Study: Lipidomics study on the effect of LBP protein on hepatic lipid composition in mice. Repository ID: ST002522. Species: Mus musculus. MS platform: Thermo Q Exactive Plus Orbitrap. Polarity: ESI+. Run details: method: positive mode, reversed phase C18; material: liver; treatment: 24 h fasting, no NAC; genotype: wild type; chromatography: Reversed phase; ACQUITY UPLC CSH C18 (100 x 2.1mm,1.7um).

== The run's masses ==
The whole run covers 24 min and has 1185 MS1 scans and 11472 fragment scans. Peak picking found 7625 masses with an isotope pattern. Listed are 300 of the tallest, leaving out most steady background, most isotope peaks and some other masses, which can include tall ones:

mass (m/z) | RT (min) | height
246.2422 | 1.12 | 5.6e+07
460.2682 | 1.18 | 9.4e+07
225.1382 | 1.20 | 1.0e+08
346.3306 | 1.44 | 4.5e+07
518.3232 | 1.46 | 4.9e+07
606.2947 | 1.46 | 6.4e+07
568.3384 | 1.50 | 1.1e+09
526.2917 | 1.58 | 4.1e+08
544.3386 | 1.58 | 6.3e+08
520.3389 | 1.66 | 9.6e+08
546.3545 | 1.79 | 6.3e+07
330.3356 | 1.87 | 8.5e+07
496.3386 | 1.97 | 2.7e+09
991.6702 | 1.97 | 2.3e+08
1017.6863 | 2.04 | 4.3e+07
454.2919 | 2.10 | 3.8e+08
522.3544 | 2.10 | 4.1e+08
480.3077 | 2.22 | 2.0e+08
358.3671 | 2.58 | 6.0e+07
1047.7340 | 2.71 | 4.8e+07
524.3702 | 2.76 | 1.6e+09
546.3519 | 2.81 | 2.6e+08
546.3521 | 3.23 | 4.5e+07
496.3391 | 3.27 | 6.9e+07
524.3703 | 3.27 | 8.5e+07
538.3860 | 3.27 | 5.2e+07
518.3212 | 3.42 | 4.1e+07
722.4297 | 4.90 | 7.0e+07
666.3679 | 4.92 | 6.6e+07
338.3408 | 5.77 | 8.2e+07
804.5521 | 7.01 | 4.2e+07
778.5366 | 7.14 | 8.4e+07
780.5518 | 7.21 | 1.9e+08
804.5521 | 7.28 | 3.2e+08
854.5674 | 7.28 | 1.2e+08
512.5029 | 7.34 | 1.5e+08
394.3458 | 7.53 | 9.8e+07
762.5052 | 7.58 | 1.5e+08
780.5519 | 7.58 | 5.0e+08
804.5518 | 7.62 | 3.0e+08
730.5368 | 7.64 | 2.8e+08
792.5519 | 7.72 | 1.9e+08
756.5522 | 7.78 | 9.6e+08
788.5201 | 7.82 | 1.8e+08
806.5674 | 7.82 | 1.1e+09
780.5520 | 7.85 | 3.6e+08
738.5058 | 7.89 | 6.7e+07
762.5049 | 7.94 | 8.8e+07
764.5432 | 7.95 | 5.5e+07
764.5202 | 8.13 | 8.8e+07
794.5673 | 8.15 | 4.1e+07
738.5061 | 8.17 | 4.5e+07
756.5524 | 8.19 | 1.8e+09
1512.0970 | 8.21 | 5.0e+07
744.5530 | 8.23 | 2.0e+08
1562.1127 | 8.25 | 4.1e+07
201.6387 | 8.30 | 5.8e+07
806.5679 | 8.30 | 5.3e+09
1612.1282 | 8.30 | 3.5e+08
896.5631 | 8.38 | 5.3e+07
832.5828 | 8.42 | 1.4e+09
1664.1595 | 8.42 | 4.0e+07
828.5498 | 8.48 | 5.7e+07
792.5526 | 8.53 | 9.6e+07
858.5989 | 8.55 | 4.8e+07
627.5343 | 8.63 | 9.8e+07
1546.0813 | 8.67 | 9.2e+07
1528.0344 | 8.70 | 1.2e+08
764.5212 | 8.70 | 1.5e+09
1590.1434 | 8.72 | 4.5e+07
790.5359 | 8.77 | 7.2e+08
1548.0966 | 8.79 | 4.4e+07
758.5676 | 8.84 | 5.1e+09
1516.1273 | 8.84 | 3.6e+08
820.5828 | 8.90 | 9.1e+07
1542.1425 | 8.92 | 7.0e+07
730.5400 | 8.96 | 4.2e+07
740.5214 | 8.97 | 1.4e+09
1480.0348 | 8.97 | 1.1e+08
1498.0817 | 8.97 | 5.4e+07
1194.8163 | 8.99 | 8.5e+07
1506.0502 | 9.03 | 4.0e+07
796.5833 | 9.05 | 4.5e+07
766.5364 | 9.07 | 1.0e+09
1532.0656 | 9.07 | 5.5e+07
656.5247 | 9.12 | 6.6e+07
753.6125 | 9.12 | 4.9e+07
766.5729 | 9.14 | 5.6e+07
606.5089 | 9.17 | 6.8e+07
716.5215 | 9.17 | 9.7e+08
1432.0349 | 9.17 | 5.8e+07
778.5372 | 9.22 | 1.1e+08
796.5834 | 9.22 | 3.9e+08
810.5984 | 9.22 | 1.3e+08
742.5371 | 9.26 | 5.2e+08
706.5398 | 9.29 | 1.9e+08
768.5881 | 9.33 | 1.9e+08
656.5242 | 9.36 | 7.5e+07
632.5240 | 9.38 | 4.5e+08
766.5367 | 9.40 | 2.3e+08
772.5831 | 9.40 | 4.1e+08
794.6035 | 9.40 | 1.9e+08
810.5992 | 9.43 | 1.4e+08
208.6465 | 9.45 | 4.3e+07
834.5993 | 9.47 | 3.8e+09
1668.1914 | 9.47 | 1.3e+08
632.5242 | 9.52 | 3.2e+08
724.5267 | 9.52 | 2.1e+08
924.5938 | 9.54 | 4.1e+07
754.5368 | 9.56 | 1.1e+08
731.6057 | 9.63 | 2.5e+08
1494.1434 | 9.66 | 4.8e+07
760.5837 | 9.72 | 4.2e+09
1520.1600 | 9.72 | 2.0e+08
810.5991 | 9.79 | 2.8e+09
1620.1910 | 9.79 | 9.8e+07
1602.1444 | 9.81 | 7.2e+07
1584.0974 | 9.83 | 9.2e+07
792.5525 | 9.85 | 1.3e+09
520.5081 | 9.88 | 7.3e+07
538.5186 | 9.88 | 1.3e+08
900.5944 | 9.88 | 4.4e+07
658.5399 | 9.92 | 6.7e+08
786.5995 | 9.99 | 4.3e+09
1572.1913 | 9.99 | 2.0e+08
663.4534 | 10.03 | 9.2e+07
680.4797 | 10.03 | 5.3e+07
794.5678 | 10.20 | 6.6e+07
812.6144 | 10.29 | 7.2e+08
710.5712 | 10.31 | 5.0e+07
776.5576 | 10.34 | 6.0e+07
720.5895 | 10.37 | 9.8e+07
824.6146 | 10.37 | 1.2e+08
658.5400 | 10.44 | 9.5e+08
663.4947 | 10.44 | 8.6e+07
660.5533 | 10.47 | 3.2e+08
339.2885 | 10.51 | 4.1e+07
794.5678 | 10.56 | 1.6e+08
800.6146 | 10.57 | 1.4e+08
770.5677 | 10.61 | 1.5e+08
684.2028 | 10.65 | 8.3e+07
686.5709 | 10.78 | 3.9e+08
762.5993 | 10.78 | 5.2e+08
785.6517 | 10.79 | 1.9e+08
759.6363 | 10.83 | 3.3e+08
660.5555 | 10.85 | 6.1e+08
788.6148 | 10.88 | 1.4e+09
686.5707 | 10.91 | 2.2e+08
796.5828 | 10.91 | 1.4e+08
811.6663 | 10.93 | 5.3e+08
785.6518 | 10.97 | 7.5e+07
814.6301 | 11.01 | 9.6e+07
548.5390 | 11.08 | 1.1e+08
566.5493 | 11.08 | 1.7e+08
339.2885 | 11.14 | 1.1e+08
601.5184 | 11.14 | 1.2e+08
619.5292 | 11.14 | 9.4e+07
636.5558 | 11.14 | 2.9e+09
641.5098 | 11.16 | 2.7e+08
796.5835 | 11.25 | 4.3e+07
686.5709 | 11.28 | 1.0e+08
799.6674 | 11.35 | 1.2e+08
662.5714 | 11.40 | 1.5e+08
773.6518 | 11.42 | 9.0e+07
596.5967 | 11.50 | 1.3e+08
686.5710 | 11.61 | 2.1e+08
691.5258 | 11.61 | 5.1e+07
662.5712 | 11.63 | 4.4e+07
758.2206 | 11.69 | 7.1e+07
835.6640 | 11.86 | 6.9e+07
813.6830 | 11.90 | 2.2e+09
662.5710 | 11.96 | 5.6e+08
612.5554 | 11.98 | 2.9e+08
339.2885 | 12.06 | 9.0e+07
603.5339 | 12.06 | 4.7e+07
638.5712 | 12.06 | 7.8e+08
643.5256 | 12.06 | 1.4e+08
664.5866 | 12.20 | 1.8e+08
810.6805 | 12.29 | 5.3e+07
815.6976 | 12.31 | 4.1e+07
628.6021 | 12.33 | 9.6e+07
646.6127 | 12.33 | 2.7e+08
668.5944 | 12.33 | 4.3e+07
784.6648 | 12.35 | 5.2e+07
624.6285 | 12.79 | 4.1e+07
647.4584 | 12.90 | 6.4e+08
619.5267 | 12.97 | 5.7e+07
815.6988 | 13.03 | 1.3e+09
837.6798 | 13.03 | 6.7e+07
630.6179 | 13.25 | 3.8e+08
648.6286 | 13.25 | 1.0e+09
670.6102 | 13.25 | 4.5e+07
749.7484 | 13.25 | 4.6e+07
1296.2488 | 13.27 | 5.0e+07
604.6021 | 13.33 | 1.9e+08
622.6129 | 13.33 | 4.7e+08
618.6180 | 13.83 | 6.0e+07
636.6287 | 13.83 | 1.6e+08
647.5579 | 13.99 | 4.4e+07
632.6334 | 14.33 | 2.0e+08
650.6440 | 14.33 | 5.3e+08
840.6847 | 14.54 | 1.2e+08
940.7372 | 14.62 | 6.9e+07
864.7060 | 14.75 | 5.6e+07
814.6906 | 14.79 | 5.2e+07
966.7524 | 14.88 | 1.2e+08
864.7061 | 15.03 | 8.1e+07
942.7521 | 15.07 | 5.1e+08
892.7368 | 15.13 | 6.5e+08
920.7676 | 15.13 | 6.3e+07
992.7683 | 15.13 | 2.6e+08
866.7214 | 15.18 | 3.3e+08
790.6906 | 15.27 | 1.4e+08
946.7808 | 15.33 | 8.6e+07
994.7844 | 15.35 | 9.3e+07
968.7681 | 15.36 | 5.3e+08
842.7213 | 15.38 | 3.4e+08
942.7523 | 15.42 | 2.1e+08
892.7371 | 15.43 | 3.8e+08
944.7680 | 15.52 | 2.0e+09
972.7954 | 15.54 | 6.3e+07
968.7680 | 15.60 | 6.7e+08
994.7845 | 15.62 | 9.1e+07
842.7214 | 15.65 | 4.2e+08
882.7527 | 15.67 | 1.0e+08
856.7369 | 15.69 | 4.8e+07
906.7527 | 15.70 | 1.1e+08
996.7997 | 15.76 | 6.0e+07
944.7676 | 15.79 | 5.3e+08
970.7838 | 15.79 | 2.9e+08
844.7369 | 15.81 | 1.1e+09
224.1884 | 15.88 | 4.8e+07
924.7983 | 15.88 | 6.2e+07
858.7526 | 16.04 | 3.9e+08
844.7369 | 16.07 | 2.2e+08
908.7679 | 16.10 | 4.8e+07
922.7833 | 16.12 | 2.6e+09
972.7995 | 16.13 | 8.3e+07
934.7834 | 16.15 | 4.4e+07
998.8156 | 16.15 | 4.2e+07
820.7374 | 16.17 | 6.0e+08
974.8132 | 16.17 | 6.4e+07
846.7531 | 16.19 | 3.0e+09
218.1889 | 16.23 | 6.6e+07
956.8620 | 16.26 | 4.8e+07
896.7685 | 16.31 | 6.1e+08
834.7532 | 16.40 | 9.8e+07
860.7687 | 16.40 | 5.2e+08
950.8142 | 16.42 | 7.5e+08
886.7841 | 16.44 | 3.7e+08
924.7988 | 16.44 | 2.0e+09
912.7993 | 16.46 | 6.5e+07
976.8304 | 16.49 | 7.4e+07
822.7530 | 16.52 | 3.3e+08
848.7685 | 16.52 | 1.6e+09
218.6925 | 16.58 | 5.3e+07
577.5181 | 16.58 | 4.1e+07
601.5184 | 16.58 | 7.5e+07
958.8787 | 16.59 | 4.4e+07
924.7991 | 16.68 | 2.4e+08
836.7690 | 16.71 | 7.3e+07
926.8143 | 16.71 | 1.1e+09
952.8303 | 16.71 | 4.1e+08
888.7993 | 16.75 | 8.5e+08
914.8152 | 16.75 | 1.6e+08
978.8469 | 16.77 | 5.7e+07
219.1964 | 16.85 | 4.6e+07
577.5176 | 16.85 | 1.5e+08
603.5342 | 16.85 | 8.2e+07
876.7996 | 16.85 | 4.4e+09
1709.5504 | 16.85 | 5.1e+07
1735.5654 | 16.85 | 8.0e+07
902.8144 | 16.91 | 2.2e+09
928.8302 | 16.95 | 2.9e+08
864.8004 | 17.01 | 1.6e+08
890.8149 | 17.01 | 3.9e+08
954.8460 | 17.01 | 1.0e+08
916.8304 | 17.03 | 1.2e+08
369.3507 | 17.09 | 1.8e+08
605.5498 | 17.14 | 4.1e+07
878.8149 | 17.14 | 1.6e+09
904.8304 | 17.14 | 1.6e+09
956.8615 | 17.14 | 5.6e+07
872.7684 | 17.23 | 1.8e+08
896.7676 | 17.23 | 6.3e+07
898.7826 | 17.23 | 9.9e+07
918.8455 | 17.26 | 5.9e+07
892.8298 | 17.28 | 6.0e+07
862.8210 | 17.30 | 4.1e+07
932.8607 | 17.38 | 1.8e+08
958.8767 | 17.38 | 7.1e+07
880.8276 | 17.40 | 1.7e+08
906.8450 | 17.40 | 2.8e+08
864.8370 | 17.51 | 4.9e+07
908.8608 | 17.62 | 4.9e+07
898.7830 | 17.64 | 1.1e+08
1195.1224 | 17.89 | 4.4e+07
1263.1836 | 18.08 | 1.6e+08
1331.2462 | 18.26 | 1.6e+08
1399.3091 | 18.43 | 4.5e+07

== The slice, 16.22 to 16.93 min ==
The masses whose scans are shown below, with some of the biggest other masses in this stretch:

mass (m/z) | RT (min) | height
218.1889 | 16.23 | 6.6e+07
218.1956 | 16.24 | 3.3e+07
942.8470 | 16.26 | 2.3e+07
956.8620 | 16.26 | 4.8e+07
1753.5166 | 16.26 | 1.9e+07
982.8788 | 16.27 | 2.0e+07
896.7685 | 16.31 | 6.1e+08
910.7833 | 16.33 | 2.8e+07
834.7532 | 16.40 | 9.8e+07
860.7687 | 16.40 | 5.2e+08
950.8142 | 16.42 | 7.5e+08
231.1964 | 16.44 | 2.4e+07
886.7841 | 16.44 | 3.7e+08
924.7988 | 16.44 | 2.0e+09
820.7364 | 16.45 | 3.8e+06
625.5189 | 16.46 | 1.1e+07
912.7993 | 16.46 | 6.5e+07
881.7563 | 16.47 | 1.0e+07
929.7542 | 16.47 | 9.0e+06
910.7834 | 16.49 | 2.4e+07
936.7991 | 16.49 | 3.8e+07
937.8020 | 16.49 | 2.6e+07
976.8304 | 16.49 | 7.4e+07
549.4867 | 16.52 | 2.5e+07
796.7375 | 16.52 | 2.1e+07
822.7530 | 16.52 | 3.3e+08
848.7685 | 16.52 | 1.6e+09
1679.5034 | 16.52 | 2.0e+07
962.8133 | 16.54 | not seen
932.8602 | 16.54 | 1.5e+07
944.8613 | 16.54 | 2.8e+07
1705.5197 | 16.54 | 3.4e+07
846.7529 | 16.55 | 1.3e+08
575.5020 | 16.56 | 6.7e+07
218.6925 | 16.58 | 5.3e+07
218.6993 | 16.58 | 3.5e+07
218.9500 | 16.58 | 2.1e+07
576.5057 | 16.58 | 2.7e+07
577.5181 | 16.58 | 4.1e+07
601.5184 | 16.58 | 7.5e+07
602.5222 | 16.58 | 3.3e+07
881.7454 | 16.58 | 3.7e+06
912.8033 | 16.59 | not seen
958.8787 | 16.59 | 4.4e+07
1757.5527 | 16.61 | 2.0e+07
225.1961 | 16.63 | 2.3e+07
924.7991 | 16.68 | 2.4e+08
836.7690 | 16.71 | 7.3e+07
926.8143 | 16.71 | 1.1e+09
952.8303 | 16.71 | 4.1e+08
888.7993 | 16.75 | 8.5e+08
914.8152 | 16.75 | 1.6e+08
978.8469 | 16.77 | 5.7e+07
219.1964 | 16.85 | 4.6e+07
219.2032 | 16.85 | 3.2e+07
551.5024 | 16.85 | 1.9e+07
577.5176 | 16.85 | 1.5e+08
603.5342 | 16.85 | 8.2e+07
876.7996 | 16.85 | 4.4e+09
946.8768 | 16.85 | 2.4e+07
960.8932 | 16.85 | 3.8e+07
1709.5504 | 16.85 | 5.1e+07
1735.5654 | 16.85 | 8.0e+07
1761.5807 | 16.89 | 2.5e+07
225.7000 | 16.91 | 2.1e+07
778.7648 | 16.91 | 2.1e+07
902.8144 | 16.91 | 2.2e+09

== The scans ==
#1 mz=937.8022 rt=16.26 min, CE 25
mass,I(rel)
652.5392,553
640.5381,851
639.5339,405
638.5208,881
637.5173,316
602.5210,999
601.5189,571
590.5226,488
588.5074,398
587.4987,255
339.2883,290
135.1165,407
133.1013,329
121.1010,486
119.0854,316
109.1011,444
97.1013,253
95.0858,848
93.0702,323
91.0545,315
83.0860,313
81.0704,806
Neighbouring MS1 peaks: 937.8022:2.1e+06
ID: The ion is C60H106NO6+. The selected precursor is its M+1 isotope peak. Estimated probability 0.98.

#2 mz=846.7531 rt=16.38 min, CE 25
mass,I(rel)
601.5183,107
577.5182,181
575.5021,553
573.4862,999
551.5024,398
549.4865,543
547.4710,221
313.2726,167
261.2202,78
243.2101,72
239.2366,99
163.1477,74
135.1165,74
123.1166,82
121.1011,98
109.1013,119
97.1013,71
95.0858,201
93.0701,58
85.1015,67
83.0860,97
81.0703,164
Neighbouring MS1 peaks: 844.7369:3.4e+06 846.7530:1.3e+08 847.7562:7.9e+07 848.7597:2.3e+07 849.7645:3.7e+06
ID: Level 3: TG 50:3 | C53H96O6 | [M+NH4]+.
Peaks:
- 601.5183 C39H69O4+
- 577.5182 C37H69O4+
- 575.5021 C37H67O4+
- 551.5024 C35H67O4+
- 549.4865 C35H65O4+
- 547.4710 C35H63O4+
- 239.2366 C16H31O+
- 163.1477 C12H19+
- 135.1165 C10H15+
- 123.1166 C9H15+
- 121.1011 C9H13+
- 109.1013 C8H13+
- 97.1013 C7H13+
- 95.0858 C7H11+
- 93.0701 C7H9+
- 85.1015 C6H13+
- 83.0860 C6H11+
- 81.0703 C6H9+

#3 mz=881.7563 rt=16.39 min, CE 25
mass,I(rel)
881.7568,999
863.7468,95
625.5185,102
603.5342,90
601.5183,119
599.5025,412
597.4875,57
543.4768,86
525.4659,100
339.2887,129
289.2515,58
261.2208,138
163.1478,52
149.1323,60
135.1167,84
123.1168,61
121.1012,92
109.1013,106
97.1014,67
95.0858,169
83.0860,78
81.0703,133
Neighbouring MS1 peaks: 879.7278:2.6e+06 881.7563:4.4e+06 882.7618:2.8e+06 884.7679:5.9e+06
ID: C57H101O6+; most likely C57H100O6 as [M+H]+. No structure assigned. Estimated probability 0.92.
Peaks:
- 881.7568 C57H101O6+ (precursor)
- 863.7468 C57H99O5+
- 625.5185 C41H69O4+
- 603.5342 C39H71O4+
- 601.5183 C39H69O4+
- 599.5025 C39H67O4+
- 597.4875 C39H65O4+
- 543.4768 C36H63O3+
- 525.4659 C36H61O2+
- 339.2887 C21H39O3+
- 261.2208 C18H29O+
- 163.1478 C12H19+
- 149.1323 C11H17+
- 135.1167 C10H15+
- 123.1168 C9H15+
- 121.1012 C9H13+
- 109.1013 C8H13+
- 97.1014 C7H13+
- 95.0858 C7H11+
- 83.0860 C6H11+
- 81.0703 C6H9+

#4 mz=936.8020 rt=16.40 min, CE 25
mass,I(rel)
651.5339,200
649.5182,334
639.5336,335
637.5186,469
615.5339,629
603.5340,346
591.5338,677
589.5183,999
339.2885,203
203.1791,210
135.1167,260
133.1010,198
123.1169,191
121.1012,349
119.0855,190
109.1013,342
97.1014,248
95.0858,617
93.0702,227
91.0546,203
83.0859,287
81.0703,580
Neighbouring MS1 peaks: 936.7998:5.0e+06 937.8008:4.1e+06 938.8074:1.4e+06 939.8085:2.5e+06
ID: Level 3: TG 57:7 | C60H102O6 | [M+NH4]+.
Peaks:
- 651.5339 C43H71O4+
- 649.5182 C43H69O4+
- 639.5336 C42H71O4+
- 637.5186 C42H69O4+
- 615.5339 C40H71O4+
- 603.5340 C39H71O4+
- 591.5338 C38H71O4+
- 589.5183 C38H69O4+
- 203.1791 C15H23+
- 135.1167 C10H15+
- 133.1010 C10H13+
- 123.1169 C9H15+
- 121.1012 C9H13+
- 119.0855 C9H11+
- 109.1013 C8H13+
- 97.1014 C7H13+
- 95.0858 C7H11+
- 93.0702 C7H9+
- 91.0546 C7H7+
- 83.0859 C6H11+
- 81.0703 C6H9+

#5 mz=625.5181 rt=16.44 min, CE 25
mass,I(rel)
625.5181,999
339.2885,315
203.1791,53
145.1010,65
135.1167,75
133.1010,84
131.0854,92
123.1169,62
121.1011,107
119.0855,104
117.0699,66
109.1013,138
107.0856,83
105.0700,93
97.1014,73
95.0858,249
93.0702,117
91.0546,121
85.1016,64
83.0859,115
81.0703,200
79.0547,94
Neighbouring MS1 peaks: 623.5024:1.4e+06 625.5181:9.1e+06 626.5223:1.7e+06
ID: The ion is C41H69O4+. Estimated probability 0.95.
Peaks:
- 625.5181 C41H69O4+ (precursor)
- 339.2885 C21H39O3+
- 203.1791 C15H23+
- 145.1010 C11H13+
- 135.1167 C10H15+
- 133.1010 C10H13+
- 131.0854 C10H11+
- 123.1169 C9H15+
- 121.1011 C9H13+
- 119.0855 C9H11+
- 117.0699 C9H9+
- 109.1013 C8H13+
- 107.0856 C8H11+
- 105.0700 C8H9+
- 97.1014 C7H13+
- 95.0858 C7H11+
- 93.0702 C7H9+
- 91.0546 C7H7+
- 85.1016 C6H13+
- 83.0859 C6H11+
- 81.0703 C6H9+
- 79.0547 C6H7+

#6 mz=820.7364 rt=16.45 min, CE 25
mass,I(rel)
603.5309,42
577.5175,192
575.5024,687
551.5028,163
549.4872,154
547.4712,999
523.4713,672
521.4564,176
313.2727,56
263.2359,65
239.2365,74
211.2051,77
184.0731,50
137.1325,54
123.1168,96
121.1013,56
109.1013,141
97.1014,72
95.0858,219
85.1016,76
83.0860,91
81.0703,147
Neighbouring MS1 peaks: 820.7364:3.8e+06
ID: [M+NH4]+ of TG 48:2, C51H94O6 (rule-based lipid annotation).
Peaks:
- 577.5175 C37H69O4+
- 575.5024 C37H67O4+
- 551.5028 C35H67O4+
- 549.4872 C35H65O4+
- 547.4712 C35H63O4+
- 523.4713 C33H63O4+
- 521.4564 C33H61O4+
- 239.2365 C16H31O+
- 137.1325 C10H17+
- 123.1168 C9H15+
- 121.1013 C9H13+
- 109.1013 C8H13+
- 97.1014 C7H13+
- 95.0858 C7H11+
- 85.1016 C6H13+
- 83.0860 C6H11+
- 81.0703 C6H9+

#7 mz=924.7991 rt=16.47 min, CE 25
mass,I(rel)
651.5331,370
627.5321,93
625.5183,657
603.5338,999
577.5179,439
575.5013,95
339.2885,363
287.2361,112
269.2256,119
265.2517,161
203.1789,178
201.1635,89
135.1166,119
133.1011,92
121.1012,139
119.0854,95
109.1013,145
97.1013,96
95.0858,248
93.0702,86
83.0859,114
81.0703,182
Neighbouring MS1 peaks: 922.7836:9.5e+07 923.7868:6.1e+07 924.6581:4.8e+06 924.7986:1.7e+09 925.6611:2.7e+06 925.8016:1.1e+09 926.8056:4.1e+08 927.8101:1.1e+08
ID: Level 3: TG 56:6 | C59H102O6 | [M+NH4]+.
Peaks:
- 651.5331 C43H71O4+
- 625.5183 C41H69O4+
- 603.5338 C39H71O4+
- 577.5179 C37H69O4+
- 339.2885 C21H39O3+
- 203.1789 C15H23+
- 201.1635 C15H21+
- 135.1166 C10H15+
- 133.1011 C10H13+
- 121.1012 C9H13+
- 119.0854 C9H11+
- 109.1013 C8H13+
- 97.1013 C7H13+
- 95.0858 C7H11+
- 93.0702 C7H9+
- 83.0859 C6H11+
- 81.0703 C6H9+

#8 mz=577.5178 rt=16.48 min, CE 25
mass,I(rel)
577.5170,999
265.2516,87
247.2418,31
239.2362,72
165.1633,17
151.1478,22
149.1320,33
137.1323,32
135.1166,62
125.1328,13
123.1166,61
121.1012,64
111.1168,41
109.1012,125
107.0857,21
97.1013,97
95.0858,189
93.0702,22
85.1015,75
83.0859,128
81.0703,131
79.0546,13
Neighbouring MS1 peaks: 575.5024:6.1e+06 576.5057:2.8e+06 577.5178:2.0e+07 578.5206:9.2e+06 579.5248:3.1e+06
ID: The ion is C37H69O4+. Estimated probability 1.00. Class: Glycerolipids.
Peaks:
- 577.5170 C37H69O4+ (precursor)
- 247.2418 C18H31+
- 165.1633 C12H21+
- 151.1478 C11H19+
- 149.1320 C11H17+
- 137.1323 C10H17+
- 135.1166 C10H15+
- 125.1328 C9H17+
- 123.1166 C9H15+
- 121.1012 C9H13+
- 111.1168 C8H15+
- 109.1012 C8H13+
- 107.0857 C8H11+
- 97.1013 C7H13+
- 95.0858 C7H11+
- 93.0702 C7H9+
- 85.1015 C6H13+
- 83.0859 C6H11+
- 81.0703 C6H9+
- 79.0546 C6H7+

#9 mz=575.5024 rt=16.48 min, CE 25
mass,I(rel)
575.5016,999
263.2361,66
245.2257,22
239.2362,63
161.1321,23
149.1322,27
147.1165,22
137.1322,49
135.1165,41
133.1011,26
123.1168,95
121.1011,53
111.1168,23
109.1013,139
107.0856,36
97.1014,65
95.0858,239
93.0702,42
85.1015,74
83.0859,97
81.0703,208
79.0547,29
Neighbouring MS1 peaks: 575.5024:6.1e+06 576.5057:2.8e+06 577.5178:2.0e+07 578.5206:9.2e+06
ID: C37H67O4+; most likely C37H68O5 as [M+H-H2O]+. No structure assigned. Estimated probability 0.92. Class: Glycerolipids.
Peaks:
- 575.5016 C37H67O4+ (precursor)
- 161.1321 C12H17+
- 149.1322 C11H17+
- 147.1165 C11H15+
- 137.1322 C10H17+
- 135.1165 C10H15+
- 133.1011 C10H13+
- 123.1168 C9H15+
- 121.1011 C9H13+
- 111.1168 C8H15+
- 109.1013 C8H13+
- 107.0856 C8H11+
- 97.1014 C7H13+
- 95.0858 C7H11+
- 93.0702 C7H9+
- 85.1015 C6H13+
- 83.0859 C6H11+
- 81.0703 C6H9+
- 79.0547 C6H7+

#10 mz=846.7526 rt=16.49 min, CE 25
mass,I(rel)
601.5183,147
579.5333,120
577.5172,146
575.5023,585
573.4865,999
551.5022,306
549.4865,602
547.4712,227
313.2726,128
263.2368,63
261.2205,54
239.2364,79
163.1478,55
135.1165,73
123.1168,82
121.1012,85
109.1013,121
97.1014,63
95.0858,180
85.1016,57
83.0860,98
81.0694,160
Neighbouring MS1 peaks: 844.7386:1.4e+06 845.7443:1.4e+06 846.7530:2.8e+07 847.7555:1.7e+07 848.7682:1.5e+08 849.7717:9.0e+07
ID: triacylglycerol; TG 50:3; C53H96O6; [M+NH4]+.
Peaks:
- 601.5183 C39H69O4+
- 579.5333 C37H71O4+
- 575.5023 C37H67O4+
- 573.4865 C37H65O4+
- 551.5022 C35H67O4+
- 549.4865 C35H65O4+
- 547.4712 C35H63O4+
- 263.2368 C18H31O+
- 239.2364 C16H31O+
- 163.1478 C12H19+
- 135.1165 C10H15+
- 123.1168 C9H15+
- 121.1012 C9H13+
- 109.1013 C8H13+
- 97.1014 C7H13+
- 95.0858 C7H11+
- 85.1016 C6H13+
- 83.0860 C6H11+
- 81.0694 C6H9+

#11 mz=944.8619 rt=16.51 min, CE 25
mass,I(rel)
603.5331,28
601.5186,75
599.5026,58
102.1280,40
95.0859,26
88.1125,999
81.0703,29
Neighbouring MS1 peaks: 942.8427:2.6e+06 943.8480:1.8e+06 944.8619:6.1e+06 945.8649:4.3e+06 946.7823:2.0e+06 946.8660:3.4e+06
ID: Best ion formula, uncertain: C60H114NO6+. Estimated probability 0.85.
Peaks:
- 601.5186 C39H69O4+

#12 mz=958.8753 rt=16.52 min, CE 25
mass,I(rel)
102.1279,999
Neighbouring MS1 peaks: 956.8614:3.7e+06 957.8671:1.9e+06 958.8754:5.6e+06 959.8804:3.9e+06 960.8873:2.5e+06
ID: Best ion formula, uncertain: C61H116NO6+. Estimated probability 0.83.

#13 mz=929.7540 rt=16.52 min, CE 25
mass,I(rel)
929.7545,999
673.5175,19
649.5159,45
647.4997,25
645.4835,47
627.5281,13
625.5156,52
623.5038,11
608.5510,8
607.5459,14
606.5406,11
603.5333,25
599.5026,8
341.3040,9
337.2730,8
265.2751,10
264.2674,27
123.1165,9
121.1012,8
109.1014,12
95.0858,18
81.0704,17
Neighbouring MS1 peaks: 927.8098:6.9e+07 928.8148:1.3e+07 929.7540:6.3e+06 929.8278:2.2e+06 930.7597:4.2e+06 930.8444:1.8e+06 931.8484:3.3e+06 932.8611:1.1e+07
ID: Appears at about the same time as scan 7, and the two masses fit one molecule, C59H102O6, as [M+NH4]+ there and [M+Na]+ here. That would make the ion C59H102NaO6+.
Peaks:
- 929.7545 C59H102NaO6+ (precursor)
- 673.5175 C43H70NaO4+
- 649.5159 C41H70NaO4+
- 647.4997 C41H68NaO4+
- 625.5156 C39H70NaO4+
- 608.5510 C40H73NaO2+•
- 606.5406 C42H70O2+•
- 123.1165 C9H15+
- 121.1012 C9H13+
- 109.1014 C8H13+
- 95.0858 C7H11+
- 81.0704 C6H9+

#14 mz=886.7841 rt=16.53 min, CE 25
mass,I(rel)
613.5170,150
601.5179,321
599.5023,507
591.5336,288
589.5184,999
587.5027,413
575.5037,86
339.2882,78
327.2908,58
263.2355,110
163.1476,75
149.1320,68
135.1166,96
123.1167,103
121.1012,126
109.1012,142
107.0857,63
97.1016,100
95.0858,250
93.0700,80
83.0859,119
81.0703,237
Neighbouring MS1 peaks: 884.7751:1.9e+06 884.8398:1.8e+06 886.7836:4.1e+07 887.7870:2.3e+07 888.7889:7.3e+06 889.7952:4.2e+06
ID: Level 3: TG 53:4 | C56H100O6 | [M+NH4]+.
Peaks:
- 601.5179 C39H69O4+
- 599.5023 C39H67O4+
- 591.5336 C38H71O4+
- 589.5184 C38H69O4+
- 587.5027 C38H67O4+
- 575.5037 C37H67O4+
- 327.2908 C20H39O3+
- 163.1476 C12H19+
- 149.1320 C11H17+
- 135.1166 C10H15+
- 123.1167 C9H15+
- 121.1012 C9H13+
- 109.1012 C8H13+
- 107.0857 C8H11+
- 97.1016 C7H13+
- 95.0858 C7H11+
- 93.0700 C7H9+
- 83.0859 C6H11+
- 81.0703 C6H9+

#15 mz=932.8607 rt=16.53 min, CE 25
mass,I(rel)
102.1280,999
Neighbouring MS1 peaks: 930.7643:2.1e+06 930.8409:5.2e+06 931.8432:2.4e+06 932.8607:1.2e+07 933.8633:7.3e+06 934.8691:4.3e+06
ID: Best ion formula, uncertain: C59H114NO6+. Estimated probability 0.53.

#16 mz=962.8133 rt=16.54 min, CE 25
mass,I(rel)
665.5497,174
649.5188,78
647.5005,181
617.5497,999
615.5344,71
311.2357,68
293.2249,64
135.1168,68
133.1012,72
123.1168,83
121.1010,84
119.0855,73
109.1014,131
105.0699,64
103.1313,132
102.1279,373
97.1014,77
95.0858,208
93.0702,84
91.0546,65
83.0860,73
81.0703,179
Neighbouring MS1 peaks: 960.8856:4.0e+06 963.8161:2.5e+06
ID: The ion is C62H108NO6+. Estimated probability 0.98.
Peaks:
- 665.5497 C44H73O4+
- 649.5188 C43H69O4+
- 617.5497 C40H73O4+
- 615.5344 C40H71O4+
- 135.1168 C10H15+
- 133.1012 C10H13+
- 123.1168 C9H15+
- 121.1010 C9H13+
- 119.0855 C9H11+
- 109.1014 C8H13+
- 105.0699 C8H9+
- 97.1014 C7H13+
- 95.0858 C7H11+
- 93.0702 C7H9+
- 91.0546 C7H7+
- 83.0860 C6H11+
- 81.0703 C6H9+

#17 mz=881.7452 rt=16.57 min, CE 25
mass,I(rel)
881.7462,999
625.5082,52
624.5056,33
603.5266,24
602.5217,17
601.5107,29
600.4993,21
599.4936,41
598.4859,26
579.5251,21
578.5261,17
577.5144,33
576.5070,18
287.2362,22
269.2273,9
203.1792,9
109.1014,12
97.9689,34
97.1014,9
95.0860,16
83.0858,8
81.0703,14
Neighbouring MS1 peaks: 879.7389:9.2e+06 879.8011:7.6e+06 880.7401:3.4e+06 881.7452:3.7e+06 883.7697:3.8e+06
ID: Best ion formula, uncertain: C55H100NaO6+. The selected precursor is its M+2 isotope peak.

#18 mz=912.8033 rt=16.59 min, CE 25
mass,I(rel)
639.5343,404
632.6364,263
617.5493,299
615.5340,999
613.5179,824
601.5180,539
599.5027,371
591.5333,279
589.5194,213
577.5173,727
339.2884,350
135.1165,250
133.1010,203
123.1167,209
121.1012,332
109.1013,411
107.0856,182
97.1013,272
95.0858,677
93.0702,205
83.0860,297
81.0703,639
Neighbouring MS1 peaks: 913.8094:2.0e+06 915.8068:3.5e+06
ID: The ion is C58H106NO6+. Estimated probability 0.99.
Peaks:
- 639.5343 C42H71O4+
- 632.6364 C42H82NO2+
- 617.5493 C40H73O4+
- 615.5340 C40H71O4+
- 613.5179 C40H69O4+
- 601.5180 C39H69O4+
- 599.5027 C39H67O4+
- 591.5333 C38H71O4+
- 589.5194 C38H69O4+
- 135.1165 C10H15+
- 133.1010 C10H13+
- 123.1167 C9H15+
- 121.1012 C9H13+
- 109.1013 C8H13+
- 107.0856 C8H11+
- 97.1013 C7H13+
- 95.0858 C7H11+
- 93.0702 C7H9+
- 83.0860 C6H11+
- 81.0703 C6H9+

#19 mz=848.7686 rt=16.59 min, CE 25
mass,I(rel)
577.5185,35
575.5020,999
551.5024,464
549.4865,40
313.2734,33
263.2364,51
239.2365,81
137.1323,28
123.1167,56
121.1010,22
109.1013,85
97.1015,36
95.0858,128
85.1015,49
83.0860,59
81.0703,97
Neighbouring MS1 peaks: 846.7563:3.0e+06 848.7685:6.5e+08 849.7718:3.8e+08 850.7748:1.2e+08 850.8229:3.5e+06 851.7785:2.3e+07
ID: Lipid: TG 50:2 (C53H98O6, [M+NH4]+).
Peaks:
- 575.5020 C37H67O4+
- 551.5024 C35H67O4+
- 263.2364 C18H31O+
- 239.2365 C16H31O+
- 123.1167 C9H15+
- 109.1013 C8H13+
- 95.0858 C7H11+
- 85.1015 C6H13+
- 83.0860 C6H11+
- 81.0703 C6H9+

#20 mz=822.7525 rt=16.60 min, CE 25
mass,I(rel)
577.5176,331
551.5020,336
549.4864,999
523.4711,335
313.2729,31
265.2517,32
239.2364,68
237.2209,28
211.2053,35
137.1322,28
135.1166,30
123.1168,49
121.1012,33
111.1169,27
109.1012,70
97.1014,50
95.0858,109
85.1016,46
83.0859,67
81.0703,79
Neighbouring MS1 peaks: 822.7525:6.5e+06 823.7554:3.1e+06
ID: triacylglycerol; TG 48:1; C51H96O6; [M+NH4]+.
Peaks:
- 577.5176 C37H69O4+
- 551.5020 C35H67O4+
- 549.4864 C35H65O4+
- 523.4711 C33H63O4+
- 239.2364 C16H31O+
- 123.1168 C9H15+
- 109.1012 C8H13+
- 97.1014 C7H13+
- 95.0858 C7H11+
- 85.1016 C6H13+
- 83.0859 C6H11+
- 81.0703 C6H9+

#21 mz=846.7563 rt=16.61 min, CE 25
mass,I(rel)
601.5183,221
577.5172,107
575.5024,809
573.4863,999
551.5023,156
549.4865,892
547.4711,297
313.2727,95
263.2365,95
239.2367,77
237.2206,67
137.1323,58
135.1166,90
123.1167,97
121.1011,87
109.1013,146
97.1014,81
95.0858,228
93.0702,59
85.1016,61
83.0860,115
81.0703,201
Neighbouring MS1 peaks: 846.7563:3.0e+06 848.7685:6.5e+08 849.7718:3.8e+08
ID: Level 3: TG 50:3 | C53H96O6 | [M+NH4]+.
Peaks:
- 601.5183 C39H69O4+
- 575.5024 C37H67O4+
- 573.4863 C37H65O4+
- 551.5023 C35H67O4+
- 549.4865 C35H65O4+
- 547.4711 C35H63O4+
- 263.2365 C18H31O+
- 239.2367 C16H31O+
- 137.1323 C10H17+
- 135.1166 C10H15+
- 123.1167 C9H15+
- 121.1011 C9H13+
- 109.1013 C8H13+
- 97.1014 C7H13+
- 95.0858 C7H11+
- 93.0702 C7H9+
- 85.1016 C6H13+
- 83.0860 C6H11+
- 81.0703 C6H9+

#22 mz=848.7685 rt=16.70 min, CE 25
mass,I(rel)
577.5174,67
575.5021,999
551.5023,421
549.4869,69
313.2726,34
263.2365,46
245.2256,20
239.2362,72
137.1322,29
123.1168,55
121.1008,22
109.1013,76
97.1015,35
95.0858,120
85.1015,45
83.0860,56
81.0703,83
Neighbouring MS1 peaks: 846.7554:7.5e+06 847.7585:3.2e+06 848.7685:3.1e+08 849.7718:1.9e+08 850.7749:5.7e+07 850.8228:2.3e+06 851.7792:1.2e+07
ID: [M+NH4]+ of TG 50:2, C53H98O6 (rule-based lipid annotation).
Peaks:
- 575.5021 C37H67O4+
- 551.5023 C35H67O4+
- 549.4869 C35H65O4+
- 263.2365 C18H31O+
- 123.1168 C9H15+
- 109.1013 C8H13+
- 95.0858 C7H11+
- 85.1015 C6H13+
- 83.0860 C6H11+
- 81.0703 C6H9+

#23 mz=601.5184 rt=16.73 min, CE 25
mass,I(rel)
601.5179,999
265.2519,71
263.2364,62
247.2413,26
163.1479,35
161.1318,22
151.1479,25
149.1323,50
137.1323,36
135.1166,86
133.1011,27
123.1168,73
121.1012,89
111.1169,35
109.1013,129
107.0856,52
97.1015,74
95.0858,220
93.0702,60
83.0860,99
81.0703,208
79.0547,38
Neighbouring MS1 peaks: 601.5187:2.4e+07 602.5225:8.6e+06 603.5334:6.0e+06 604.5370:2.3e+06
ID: The ion is C39H69O4+. Estimated probability 1.00.
Peaks:
- 601.5179 C39H69O4+ (precursor)
- 263.2364 C18H31O+
- 163.1479 C12H19+
- 151.1479 C11H19+
- 149.1323 C11H17+
- 137.1323 C10H17+
- 135.1166 C10H15+
- 133.1011 C10H13+
- 123.1168 C9H15+
- 121.1012 C9H13+
- 111.1169 C8H15+
- 109.1013 C8H13+
- 107.0856 C8H11+
- 97.1015 C7H13+
- 95.0858 C7H11+
- 93.0702 C7H9+
- 83.0860 C6H11+
- 81.0703 C6H9+
- 79.0547 C6H7+

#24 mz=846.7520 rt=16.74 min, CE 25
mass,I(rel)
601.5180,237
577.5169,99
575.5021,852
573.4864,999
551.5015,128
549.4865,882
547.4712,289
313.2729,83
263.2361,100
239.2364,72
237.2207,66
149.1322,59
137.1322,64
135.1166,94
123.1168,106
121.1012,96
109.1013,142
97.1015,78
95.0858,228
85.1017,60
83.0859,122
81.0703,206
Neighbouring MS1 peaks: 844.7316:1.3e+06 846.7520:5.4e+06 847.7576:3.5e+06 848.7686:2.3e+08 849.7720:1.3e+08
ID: triacylglycerol; TG 50:3; C53H96O6; [M+NH4]+.
Peaks:
- 601.5180 C39H69O4+
- 575.5021 C37H67O4+
- 573.4864 C37H65O4+
- 549.4865 C35H65O4+
- 547.4712 C35H63O4+
- 313.2729 C19H37O3+
- 239.2364 C16H31O+
- 237.2207 C16H29O+
- 149.1322 C11H17+
- 137.1322 C10H17+
- 135.1166 C10H15+
- 123.1168 C9H15+
- 121.1012 C9H13+
- 109.1013 C8H13+
- 97.1015 C7H13+
- 95.0858 C7H11+
- 85.1017 C6H13+
- 83.0859 C6H11+
- 81.0703 C6H9+

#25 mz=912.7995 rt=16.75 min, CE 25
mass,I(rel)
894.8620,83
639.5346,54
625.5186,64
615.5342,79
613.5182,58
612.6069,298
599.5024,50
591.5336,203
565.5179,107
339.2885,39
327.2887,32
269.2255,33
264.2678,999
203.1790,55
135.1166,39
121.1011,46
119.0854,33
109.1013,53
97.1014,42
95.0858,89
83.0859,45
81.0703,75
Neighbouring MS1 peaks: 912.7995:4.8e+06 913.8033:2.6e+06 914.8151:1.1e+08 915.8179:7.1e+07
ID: triacylglycerol; TG 55:5; C58H102O6; [M+NH4]+.
Peaks:
- 639.5346 C42H71O4+
- 625.5186 C41H69O4+
- 615.5342 C40H71O4+
- 613.5182 C40H69O4+
- 599.5024 C39H67O4+
- 591.5336 C38H71O4+
- 565.5179 C36H69O4+
- 203.1790 C15H23+
- 121.1011 C9H13+
- 109.1013 C8H13+
- 97.1014 C7H13+
- 95.0858 C7H11+
- 83.0859 C6H11+
- 81.0703 C6H9+

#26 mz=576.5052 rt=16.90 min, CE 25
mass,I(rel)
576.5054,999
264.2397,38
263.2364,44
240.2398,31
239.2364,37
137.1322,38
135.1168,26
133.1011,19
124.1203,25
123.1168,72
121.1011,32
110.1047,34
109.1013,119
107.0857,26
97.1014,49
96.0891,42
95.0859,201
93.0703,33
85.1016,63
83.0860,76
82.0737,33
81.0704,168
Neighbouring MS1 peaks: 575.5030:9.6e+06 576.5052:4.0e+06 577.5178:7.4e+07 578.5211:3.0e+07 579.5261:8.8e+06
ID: Fragments with one fitting formula: 137.1322 C10H17+, 135.1168 C10H15+, 133.1011 C10H13+, 123.1168 C9H15+, 121.1011 C9H13+, 109.1013 C8H13+, 107.0857 C8H11+, 97.1014 C7H13+, 95.0859 C7H11+, 93.0703 C7H9+, 85.1016 C6H13+, 83.0860 C6H11+, 81.0704 C6H9+.

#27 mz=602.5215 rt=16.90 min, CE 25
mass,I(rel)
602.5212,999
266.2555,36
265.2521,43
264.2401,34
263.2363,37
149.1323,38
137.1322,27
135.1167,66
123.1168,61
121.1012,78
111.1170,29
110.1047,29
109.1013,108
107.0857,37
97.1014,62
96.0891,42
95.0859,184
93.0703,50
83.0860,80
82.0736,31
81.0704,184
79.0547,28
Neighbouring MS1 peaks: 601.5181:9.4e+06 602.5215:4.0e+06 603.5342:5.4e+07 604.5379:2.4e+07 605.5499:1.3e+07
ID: Fragments with one fitting formula: 149.1323 C11H17+, 137.1322 C10H17+, 135.1167 C10H15+, 123.1168 C9H15+, 121.1012 C9H13+, 111.1170 C8H15+, 109.1013 C8H13+, 107.0857 C8H11+, 97.1014 C7H13+, 95.0859 C7H11+, 93.0703 C7H9+, 83.0860 C6H11+, 81.0704 C6H9+, 79.0547 C6H7+.

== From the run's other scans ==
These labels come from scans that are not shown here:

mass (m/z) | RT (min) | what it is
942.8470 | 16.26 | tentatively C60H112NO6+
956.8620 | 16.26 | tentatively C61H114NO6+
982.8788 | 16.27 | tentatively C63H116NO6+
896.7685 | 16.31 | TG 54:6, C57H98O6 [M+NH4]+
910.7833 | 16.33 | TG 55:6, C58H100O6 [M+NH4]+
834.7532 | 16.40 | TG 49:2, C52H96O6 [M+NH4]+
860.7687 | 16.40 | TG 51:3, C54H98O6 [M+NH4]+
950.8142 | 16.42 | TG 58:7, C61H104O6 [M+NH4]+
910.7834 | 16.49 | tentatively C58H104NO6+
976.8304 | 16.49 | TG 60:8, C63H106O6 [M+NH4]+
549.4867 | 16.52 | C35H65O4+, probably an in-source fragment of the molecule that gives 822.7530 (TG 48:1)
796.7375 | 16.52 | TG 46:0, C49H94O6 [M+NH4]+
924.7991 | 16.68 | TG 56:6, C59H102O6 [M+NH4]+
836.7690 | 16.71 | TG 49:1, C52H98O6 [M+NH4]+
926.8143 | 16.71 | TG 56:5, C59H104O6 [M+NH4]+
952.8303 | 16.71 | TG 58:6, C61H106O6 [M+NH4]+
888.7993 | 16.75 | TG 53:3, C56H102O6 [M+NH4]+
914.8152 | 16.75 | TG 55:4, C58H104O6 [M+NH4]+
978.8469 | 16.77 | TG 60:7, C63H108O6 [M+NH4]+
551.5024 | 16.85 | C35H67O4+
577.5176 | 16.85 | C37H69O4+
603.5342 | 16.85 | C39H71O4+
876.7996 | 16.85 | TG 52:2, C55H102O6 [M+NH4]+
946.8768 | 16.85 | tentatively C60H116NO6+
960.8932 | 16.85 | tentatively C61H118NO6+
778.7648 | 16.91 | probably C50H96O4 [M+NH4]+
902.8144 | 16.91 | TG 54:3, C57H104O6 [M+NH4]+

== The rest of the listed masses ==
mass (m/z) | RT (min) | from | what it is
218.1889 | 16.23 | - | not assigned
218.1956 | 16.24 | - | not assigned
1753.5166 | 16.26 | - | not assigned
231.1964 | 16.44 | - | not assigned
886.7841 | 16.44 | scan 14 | TG 53:4, C56H100O6 [M+NH4]+
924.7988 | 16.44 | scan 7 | TG 56:6, C59H102O6 [M+NH4]+
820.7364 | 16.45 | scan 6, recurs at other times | TG 48:2, C51H94O6 [M+NH4]+ (perhaps background, or a peak's tail)
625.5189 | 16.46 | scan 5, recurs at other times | C41H69O4+ (perhaps background, or a peak's tail)
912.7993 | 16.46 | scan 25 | TG 55:5, C58H102O6 [M+NH4]+
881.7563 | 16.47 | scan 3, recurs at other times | probably C57H100O6 [M+H]+ (perhaps background, or a peak's tail)
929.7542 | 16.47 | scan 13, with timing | probably [M+Na]+ of the molecule that gives 924.7988 (TG 56:6)
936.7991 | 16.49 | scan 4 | TG 57:7, C60H102O6 [M+NH4]+
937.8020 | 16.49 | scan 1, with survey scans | probably an isotope peak of 936.7991
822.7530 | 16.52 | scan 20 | TG 48:1, C51H96O6 [M+NH4]+
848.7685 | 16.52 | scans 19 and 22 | TG 50:2, C53H98O6 [M+NH4]+
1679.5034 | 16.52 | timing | probably [2M+NH4]+ of the molecule that gives 848.7685 (TG 50:2)
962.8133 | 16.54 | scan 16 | C62H108NO6+ (not in the survey scan, so doubtful)
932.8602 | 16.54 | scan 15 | tentatively C59H114NO6+
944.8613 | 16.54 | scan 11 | tentatively C60H114NO6+
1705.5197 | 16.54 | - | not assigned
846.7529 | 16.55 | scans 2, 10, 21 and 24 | TG 50:3, C53H96O6 [M+NH4]+
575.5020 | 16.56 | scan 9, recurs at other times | probably C37H68O5 [M+H-H2O]+ (perhaps background, or a peak's tail)
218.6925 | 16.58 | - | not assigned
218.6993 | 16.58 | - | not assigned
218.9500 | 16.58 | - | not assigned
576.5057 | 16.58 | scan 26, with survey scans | probably an isotope peak of 575.5020
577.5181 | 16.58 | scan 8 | C37H69O4+
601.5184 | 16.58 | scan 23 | C39H69O4+
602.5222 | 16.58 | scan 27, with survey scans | probably an isotope peak of 601.5184
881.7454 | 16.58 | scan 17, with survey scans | probably an isotope peak of 879.7413
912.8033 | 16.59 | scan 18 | C58H106NO6+ (not in the survey scan, so doubtful)
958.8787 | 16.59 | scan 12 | tentatively C61H116NO6+
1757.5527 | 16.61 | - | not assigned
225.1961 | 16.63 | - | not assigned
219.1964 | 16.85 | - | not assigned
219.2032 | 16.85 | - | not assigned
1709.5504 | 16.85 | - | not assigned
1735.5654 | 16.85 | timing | probably [2M+NH4]+ of the molecule that gives 876.7996 (TG 52:2)
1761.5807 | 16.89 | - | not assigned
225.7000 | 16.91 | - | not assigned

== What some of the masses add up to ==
- At 16.44 min, 2 masses probably come from one molecule, TG 56:6 (C59H102O6): 924.7988 [M+NH4]+ and 929.7542 [M+Na]+.
- At 16.52 min, 2 masses probably come from one molecule, TG 50:2 (C53H98O6): 848.7685 [M+NH4]+ and 1679.5034 [2M+NH4]+.
- At 16.52 min, 2 masses probably come from one molecule, TG 48:1 (C51H96O6): 822.7530 [M+NH4]+ and 549.4867 fragment.
- At 16.85 min, 2 masses probably come from one molecule, TG 52:2 (C55H102O6): 876.7996 [M+NH4]+ and 1735.5654 [2M+NH4]+.